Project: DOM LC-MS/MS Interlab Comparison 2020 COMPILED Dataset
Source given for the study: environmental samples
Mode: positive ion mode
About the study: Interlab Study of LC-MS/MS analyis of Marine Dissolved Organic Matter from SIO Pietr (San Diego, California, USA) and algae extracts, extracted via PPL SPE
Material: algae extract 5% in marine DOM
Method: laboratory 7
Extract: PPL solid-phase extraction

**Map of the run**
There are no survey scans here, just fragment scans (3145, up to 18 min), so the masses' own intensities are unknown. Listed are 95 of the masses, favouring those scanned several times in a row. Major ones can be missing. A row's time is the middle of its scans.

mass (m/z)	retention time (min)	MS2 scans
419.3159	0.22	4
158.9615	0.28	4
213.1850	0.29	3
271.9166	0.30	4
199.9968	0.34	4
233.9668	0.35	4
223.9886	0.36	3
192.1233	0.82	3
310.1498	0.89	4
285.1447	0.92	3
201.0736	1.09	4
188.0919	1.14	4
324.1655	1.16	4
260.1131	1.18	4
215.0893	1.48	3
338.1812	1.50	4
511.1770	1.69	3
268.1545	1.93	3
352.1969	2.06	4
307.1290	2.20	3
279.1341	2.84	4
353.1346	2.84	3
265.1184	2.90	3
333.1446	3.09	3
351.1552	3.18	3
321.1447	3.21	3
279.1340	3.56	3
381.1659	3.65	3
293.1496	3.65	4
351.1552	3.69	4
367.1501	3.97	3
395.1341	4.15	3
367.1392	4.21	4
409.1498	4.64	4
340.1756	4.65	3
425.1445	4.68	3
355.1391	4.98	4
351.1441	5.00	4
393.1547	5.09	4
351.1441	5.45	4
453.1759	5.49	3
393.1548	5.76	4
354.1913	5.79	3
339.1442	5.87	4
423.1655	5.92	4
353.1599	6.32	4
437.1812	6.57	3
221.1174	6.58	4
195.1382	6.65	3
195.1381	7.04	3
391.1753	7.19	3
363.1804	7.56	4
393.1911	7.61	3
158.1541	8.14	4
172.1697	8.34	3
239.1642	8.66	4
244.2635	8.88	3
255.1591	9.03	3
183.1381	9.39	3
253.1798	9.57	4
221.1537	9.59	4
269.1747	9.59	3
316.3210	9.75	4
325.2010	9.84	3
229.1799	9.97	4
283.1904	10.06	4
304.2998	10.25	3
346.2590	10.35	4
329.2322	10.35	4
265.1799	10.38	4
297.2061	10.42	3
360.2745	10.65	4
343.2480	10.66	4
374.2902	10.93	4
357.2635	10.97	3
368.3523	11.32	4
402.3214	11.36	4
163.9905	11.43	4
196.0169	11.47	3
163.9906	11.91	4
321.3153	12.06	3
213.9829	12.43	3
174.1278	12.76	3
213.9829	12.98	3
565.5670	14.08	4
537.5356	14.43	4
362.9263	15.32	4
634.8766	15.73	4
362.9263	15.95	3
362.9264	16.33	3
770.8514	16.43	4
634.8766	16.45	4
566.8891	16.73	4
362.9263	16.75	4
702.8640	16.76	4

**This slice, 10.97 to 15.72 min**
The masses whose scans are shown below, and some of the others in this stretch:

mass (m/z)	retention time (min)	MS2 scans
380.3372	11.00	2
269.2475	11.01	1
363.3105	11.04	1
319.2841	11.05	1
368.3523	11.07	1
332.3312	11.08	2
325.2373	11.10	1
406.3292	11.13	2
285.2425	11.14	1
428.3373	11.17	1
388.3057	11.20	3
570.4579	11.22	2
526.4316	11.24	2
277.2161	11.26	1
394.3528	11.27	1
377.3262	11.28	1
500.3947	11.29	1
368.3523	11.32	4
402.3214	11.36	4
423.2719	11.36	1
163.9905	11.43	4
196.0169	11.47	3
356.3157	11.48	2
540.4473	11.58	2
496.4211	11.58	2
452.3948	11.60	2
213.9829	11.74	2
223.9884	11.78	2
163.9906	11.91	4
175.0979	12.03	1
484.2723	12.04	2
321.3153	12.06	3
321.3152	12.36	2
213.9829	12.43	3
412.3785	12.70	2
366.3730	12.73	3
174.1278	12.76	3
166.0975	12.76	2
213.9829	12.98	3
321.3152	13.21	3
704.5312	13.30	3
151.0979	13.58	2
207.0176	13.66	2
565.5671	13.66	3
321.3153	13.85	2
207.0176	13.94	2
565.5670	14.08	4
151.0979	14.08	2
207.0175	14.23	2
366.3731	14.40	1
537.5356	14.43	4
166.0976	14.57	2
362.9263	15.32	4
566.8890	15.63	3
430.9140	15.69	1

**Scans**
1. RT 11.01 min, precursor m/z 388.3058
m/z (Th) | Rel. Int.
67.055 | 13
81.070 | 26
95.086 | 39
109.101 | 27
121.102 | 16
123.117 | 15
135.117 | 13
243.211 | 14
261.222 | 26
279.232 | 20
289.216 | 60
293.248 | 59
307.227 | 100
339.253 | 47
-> Likely formula C21H38O5 ([M+NH4]+, ion C21H42NO5+). Confidence 0.98.
Peaks:
  67.055: C5H7+
  81.070: C6H9+
  95.086: C7H11+
  109.101: C8H13+
  121.102: C9H13+
  123.117: C9H15+
  135.117: C10H15+
  243.211: C18H27+
  261.222: C18H29O+
  279.232: C18H31O2+
  289.216: C19H29O2+
  293.248: C19H33O2+
  307.227: C19H31O3+
  339.253: C20H35O4+

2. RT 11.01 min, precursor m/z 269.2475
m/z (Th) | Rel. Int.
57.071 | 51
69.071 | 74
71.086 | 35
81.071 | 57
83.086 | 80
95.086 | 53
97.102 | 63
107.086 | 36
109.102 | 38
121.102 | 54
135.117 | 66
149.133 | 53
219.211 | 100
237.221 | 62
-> Likely formula C17H32O2 ([M+H]+, ion C17H33O2+). Confidence 0.77. Class: Fatty Acyls.
Peaks:
  57.071: C4H9+
  69.071: C5H9+
  71.086: C5H11+
  81.071: C6H9+
  83.086: C6H11+
  95.086: C7H11+
  97.102: C7H13+
  107.086: C8H11+
  109.102: C8H13+
  121.102: C9H13+
  135.117: C10H15+
  219.211: C16H27+
  237.221: C16H29O+ (loss of CH4O)

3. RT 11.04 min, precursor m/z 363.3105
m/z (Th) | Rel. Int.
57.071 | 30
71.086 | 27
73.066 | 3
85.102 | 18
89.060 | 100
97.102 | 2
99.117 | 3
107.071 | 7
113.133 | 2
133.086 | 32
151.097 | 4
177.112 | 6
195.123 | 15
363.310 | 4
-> 3,6,9,12-Tetraoxatetracosan-1-ol, C20H42O5, [M+H]+, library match (level 2). SMILES CCCCCCCCCCCCOCCOCCOCCOCCO Branching and double-bond position are not determined by this spectrum.
Peaks:
  57.071: C4H9+
  71.086: C5H11+
  73.066: C4H9O+
  85.102: C6H13+
  97.102: C7H13+
  99.117: C7H15+
  107.071: C4H11O3+
  113.133: C8H17+
  151.097: C6H15O4+
  195.123: C8H19O5+
  363.310: precursor

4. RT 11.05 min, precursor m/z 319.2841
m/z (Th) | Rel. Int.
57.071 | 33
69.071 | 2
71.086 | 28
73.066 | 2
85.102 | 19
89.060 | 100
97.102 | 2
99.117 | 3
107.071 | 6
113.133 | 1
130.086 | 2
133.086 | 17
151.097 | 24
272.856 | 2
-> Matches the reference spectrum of Triethylene Glycol Monododecyl Ether. Formula C18H38O4, ion [M+H]+, structure CCCCCCCCCCCCOCCOCCOCCO. Chain, branch and double-bond positions are not determined.
Peaks:
  57.071: C4H9+
  71.086: C5H11+
  73.066: C4H9O+
  85.102: C6H13+
  97.102: C7H13+
  99.117: C7H15+
  107.071: C4H11O3+
  151.097: C6H15O4+

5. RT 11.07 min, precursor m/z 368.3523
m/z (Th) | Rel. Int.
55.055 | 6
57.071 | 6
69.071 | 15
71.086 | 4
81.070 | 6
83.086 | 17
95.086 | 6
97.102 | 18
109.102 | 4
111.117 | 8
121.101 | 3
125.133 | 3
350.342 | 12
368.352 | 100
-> Ion formula C23H46NO2+; adduct and structure open. Confidence 0.99. Class: Fatty Acyls.
Peaks:
  55.055: C4H7+
  57.071: C4H9+
  69.071: C5H9+
  71.086: C5H11+
  81.070: C6H9+
  83.086: C6H11+
  95.086: C7H11+
  97.102: C7H13+
  109.102: C8H13+
  111.117: C8H15+
  121.101: C9H13+
  125.133: C9H17+
  350.342: C23H44NO+ (loss of H2O)
  368.352: precursor

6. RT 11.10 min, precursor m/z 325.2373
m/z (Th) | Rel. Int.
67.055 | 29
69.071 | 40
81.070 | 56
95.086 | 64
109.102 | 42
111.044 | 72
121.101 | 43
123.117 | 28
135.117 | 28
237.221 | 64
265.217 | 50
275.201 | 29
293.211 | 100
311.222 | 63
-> Ion formula C19H33O4+; adduct and structure open. Confidence 1.00.
Peaks:
  67.055: C5H7+
  69.071: C5H9+
  81.070: C6H9+
  95.086: C7H11+
  109.102: C8H13+
  111.044: C6H7O2+
  121.101: C9H13+
  123.117: C9H15+
  135.117: C10H15+
  237.221: C16H29O+ (loss of C3H4O3)
  265.217: C17H29O2+ (loss of C2H4O2)
  275.201: C18H27O2+
  293.211: C18H29O3+ (loss of CH4O)
  311.222: C18H31O4+ (loss of CH2)

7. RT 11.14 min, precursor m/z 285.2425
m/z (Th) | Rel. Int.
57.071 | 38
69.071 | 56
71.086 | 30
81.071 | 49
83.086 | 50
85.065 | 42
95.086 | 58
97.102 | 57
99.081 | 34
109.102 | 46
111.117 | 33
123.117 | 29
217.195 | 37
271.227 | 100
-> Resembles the [M+H]+ spectrum of Methyl 12-hydroxyoctadecanoate (CCCCCCC(O)CCCCCCCCCCC(=O)OC, m/z 315.2894); the precursor differs by -C2H6. Formula C17H32O3, [M+H]+. Treat the relationship as a lead only.
Peaks:
  57.071: C4H9+
  69.071: C5H9+
  71.086: C5H11+
  81.071: C6H9+
  83.086: C6H11+
  85.065: C5H9O+
  95.086: C7H11+
  97.102: C7H13+
  109.102: C8H13+
  111.117: C8H15+
  123.117: C9H15+
  217.195: C16H25+

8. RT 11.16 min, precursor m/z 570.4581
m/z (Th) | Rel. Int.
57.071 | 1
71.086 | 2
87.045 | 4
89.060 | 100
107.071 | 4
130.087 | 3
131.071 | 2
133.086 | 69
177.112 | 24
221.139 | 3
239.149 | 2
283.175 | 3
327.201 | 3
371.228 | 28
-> Likely formula C29H60O9 ([M+NH4]+, ion C29H64NO9+). Confidence 0.96. Class: Organooxygen compounds.
Peaks:
  87.045: C4H7O2+
  89.060: C4H9O2+
  107.071: C4H11O3+
  133.086: C6H13O3+
  177.112: C8H17O4+
  371.228: C16H35O9+
Structure candidates for C29H60O9 [M+NH4]+, most likely first:
  CCCCCCCCCCCC(C)OCCOCCOCCOCCOCCOCCOCCOCCO, p=0.26
  CCCCCCCCCCCCCOCCOCCOCCOCCOCCOCCOCCOCCO, p=0.14
  CCCCCCCCCCC(CC)OCCOCCOCCOCCOCCOCCOCCOCCO (in silico), p=0.04
  CCCCCCC(CCCCCC)OCCOCCOCCOCCOCCOCCOCCOCCO (in silico), p=0.03
  other, p=0.53

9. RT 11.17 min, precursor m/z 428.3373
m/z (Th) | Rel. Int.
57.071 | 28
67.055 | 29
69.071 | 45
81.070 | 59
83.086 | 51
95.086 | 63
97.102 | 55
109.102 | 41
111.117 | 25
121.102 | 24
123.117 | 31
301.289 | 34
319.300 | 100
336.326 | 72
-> Ion formula C24H46NO5+; adduct and structure open. Confidence 0.96.
Peaks:
  57.071: C4H9+
  67.055: C5H7+
  69.071: C5H9+
  81.070: C6H9+
  83.086: C6H11+
  95.086: C7H11+
  97.102: C7H13+
  109.102: C8H13+
  111.117: C8H15+
  121.102: C9H13+
  123.117: C9H15+
  319.300: C22H39O+

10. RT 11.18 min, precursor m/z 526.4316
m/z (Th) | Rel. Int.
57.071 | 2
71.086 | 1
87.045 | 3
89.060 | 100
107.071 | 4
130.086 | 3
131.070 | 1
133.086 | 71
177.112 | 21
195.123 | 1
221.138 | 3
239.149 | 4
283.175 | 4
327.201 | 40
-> Likely formula C27H56O8 ([M+NH4]+, ion C27H60NO8+). Confidence 0.99. Class: Organooxygen compounds.
Structure candidates for C27H56O8 [M+NH4]+, most likely first:
  CCCCCCCCCCCCCOCCOCCOCCOCCOCCOCCOCCO, p=0.19
  CCCCCCCCCCCC(C)OCCOCCOCCOCCOCCOCCOCCO (in silico), p=0.10
  other, p=0.71

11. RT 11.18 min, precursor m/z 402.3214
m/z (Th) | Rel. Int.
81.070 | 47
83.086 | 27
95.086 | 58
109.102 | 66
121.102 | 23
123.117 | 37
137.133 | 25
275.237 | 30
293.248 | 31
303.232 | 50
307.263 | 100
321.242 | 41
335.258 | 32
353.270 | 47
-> Likely formula C22H40O5 ([M+NH4]+, ion C22H44NO5+). Confidence 0.99.
Peaks:
  81.070: C6H9+
  83.086: C6H11+
  95.086: C7H11+
  109.102: C8H13+
  121.102: C9H13+
  123.117: C9H15+
  137.133: C10H17+
  275.237: C19H31O+
  293.248: C19H33O2+
  303.232: C20H31O2+
  307.263: C20H35O2+
  321.242: C20H33O3+
  353.270: C21H37O4+

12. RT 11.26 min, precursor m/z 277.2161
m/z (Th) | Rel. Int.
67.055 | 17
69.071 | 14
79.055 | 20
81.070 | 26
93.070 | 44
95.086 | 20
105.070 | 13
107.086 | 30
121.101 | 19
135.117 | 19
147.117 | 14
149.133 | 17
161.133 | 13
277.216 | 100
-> Ion formula C18H29O2+; adduct and structure open. Confidence 1.00.
Peaks:
  67.055: C5H7+
  69.071: C5H9+
  79.055: C6H7+
  81.070: C6H9+
  93.070: C7H9+
  95.086: C7H11+
  105.070: C8H9+
  107.086: C8H11+
  121.101: C9H13+
  135.117: C10H15+
  147.117: C11H15+
  149.133: C11H17+
  161.133: C12H17+
  277.216: precursor

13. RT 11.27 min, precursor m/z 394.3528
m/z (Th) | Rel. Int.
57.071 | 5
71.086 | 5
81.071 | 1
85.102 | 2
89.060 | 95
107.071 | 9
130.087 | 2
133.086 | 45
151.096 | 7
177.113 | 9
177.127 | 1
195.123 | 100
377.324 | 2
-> Likely formula C21H44O5 ([M+NH4]+, ion C21H48NO5+). Confidence 0.98. Class: Organooxygen compounds.
Peaks:
  57.071: C4H9+
  71.086: C5H11+
  107.071: C4H11O3+
  151.096: C6H15O4+
  195.123: C8H19O5+
Structure candidates for C21H44O5 [M+NH4]+, most likely first:
  2-[2-[2-(2-tridecoxyethoxy)ethoxy]ethoxy]ethanol, CCCCCCCCCCCCCOCCOCCOCCOCCO, p=0.13
  2-[2-[2-(2-tridecan-7-yloxyethoxy)ethoxy]ethoxy]ethanol, CCCCCCC(CCCCCC)OCCOCCOCCOCCO, p=0.06
  CCCCCCCCCCCC(C)OCCOCCOCCOCCO (in silico), p=0.04
  other, p=0.77

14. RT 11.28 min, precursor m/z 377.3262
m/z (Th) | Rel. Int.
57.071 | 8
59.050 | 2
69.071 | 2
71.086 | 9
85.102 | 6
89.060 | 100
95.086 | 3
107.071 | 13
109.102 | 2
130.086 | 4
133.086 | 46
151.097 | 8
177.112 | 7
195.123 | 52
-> Comes out with scan 13, and together they fit one molecule, C21H44O5, as [M+NH4]+ there and [M+H]+ here. Tentatively 2-[2-[2-(2-tridecoxyethoxy)ethoxy]ethoxy]ethanol, CCCCCCCCCCCCCOCCOCCOCCOCCO or a related isomer (C21H44O5, [M+H]+). Confidence 0.57. Class: Organooxygen compounds.
Peaks:
  57.071: C4H9+
  71.086: C5H11+
  85.102: C6H13+
  107.071: C4H11O3+
  151.097: C6H15O4+
  195.123: C8H19O5+

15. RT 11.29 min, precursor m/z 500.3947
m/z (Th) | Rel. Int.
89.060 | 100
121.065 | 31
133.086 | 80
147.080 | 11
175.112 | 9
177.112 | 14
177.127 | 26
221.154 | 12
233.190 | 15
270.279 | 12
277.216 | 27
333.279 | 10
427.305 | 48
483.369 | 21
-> Likely formula C28H50O6 ([M+NH4]+, ion C28H54NO6+). Confidence 1.00.
Peaks:
  121.065: C8H9O+
  147.080: C10H11O+
  175.112: C12H15O+
  177.127: C12H17O+
  221.154: C14H21O2+
  233.190: C16H25O+
  427.305: C24H43O6+ (loss of C4H11N)
  483.369: C28H51O6+ (loss of NH3)

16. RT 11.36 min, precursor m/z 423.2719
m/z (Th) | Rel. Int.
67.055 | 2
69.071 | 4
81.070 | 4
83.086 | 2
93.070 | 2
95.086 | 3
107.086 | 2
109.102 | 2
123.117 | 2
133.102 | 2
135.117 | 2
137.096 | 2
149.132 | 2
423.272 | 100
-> Best ion formula, uncertain: C22H40NaO6+. Another ion of the same compound would help confirm this. Confidence 0.89.
Peaks:
  67.055: C5H7+
  69.071: C5H9+
  81.070: C6H9+
  83.086: C6H11+
  93.070: C7H9+
  95.086: C7H11+
  107.086: C8H11+
  109.102: C8H13+
  123.117: C9H15+
  133.102: C10H13+
  135.117: C10H15+
  137.096: C9H13O+
  149.132: C11H17+
  423.272: precursor

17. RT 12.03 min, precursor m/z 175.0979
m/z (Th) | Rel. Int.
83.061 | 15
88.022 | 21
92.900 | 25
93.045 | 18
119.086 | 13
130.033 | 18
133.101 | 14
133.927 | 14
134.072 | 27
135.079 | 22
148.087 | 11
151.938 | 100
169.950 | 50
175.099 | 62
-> Best ion formula, uncertain: C9H11N4+. This spectrum alone may not be enough to confirm it.

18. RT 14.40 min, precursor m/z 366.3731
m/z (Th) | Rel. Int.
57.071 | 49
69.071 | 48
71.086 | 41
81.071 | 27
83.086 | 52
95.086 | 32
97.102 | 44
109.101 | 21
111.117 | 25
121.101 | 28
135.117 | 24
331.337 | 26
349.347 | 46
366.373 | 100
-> Likely formula C24H47NO ([M+H]+, ion C24H48NO+). Confidence 0.95. Class: Fatty Acyls.
Peaks:
  57.071: C4H9+
  69.071: C5H9+
  71.086: C5H11+
  81.071: C6H9+
  83.086: C6H11+
  95.086: C7H11+
  97.102: C7H13+
  109.101: C8H13+
  111.117: C8H15+
  121.101: C9H13+
  135.117: C10H15+
  331.337: C24H43+ (loss of H2O + NH3)
  349.347: C24H45O+ (loss of NH3)
  366.373: precursor

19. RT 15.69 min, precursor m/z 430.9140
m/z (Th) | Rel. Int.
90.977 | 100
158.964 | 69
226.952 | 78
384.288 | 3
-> Reads as salt cluster ion. Confidence 0.84.

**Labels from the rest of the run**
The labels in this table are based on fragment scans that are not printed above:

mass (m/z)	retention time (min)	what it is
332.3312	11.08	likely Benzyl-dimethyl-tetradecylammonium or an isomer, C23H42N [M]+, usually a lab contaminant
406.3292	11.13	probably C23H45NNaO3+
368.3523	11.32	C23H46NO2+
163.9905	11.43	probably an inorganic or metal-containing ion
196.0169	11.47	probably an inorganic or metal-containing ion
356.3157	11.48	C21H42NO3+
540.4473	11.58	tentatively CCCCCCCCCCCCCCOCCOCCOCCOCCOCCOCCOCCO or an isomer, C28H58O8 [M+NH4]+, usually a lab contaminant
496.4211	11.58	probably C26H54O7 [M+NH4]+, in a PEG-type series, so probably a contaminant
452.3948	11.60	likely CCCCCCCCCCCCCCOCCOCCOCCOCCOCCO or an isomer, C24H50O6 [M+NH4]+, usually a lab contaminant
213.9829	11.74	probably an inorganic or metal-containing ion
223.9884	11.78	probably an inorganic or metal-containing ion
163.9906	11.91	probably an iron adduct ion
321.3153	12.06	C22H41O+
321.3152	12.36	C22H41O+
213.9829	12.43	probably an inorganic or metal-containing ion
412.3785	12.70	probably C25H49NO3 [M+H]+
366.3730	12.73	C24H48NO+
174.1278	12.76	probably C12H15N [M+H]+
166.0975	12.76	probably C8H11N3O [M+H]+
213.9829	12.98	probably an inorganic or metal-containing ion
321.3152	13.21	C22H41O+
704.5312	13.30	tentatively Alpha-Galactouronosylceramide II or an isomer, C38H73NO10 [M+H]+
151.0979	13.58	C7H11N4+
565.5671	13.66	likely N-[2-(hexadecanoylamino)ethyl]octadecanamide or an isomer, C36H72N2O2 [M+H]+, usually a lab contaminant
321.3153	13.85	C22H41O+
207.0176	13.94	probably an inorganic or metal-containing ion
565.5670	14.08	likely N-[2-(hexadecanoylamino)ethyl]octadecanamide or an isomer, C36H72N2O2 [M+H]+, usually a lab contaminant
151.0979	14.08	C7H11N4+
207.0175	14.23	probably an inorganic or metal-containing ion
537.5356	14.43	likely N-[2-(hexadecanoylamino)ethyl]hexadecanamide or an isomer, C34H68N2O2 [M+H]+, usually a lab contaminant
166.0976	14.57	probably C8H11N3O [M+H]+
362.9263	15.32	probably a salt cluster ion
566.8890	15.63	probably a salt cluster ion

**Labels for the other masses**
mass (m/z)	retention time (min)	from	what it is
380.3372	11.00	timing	probably [M+NH4]+ of the molecule that gives 363.3105 (putatively 3,6,9,12-Tetraoxatetracosan-1-ol or an isomer), usually a lab contaminant
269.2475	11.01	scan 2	probably C17H32O2 [M+H]+
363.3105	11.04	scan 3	putatively 3,6,9,12-Tetraoxatetracosan-1-ol or an isomer, C20H42O5 [M+H]+, usually a lab contaminant
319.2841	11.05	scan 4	putatively Triethylene Glycol Monododecyl Ether or an isomer, C18H38O4 [M+H]+, usually a lab contaminant
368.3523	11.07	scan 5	C23H46NO2+
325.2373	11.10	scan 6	C19H33O4+
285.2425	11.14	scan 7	probably C17H32O3 [M+H]+
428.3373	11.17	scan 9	C24H46NO5+
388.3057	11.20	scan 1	probably C21H38O5 [M+NH4]+
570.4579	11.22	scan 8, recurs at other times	probably C29H60O9 [M+NH4]+ (perhaps background, or a peak's tail)
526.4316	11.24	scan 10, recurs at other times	probably C27H56O8 [M+NH4]+ (perhaps background, or a peak's tail)
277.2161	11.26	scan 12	C18H29O2+
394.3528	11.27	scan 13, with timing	probably [M+NH4]+ of the molecule that gives 377.3262 (C21H44O5), usually a lab contaminant
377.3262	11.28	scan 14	tentatively 2-[2-[2-(2-tridecoxyethoxy)ethoxy]ethoxy]ethanol or an isomer, C21H44O5 [M+H]+, usually a lab contaminant
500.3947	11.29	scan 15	probably C28H50O6 [M+NH4]+
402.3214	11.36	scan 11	probably C22H40O5 [M+NH4]+
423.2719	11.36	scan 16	tentatively C22H40NaO6+
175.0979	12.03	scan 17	tentatively C9H11N4+
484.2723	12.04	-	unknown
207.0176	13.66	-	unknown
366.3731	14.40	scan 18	probably C24H47NO [M+H]+
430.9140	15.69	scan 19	probably a salt cluster ion

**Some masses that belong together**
- At 11.04 min, 2 masses probably come from one molecule, putatively 3,6,9,12-Tetraoxatetracosan-1-ol or an isomer (C20H42O5), usually a lab contaminant: 363.3105 [M+H]+ and 380.3372 [M+NH4]+.
- At 11.28 min, 2 masses probably come from one molecule, tentatively 2-[2-[2-(2-tridecoxyethoxy)ethoxy]ethoxy]ethanol or an isomer (C21H44O5), usually a lab contaminant: 377.3262 [M+H]+ and 394.3528 [M+NH4]+.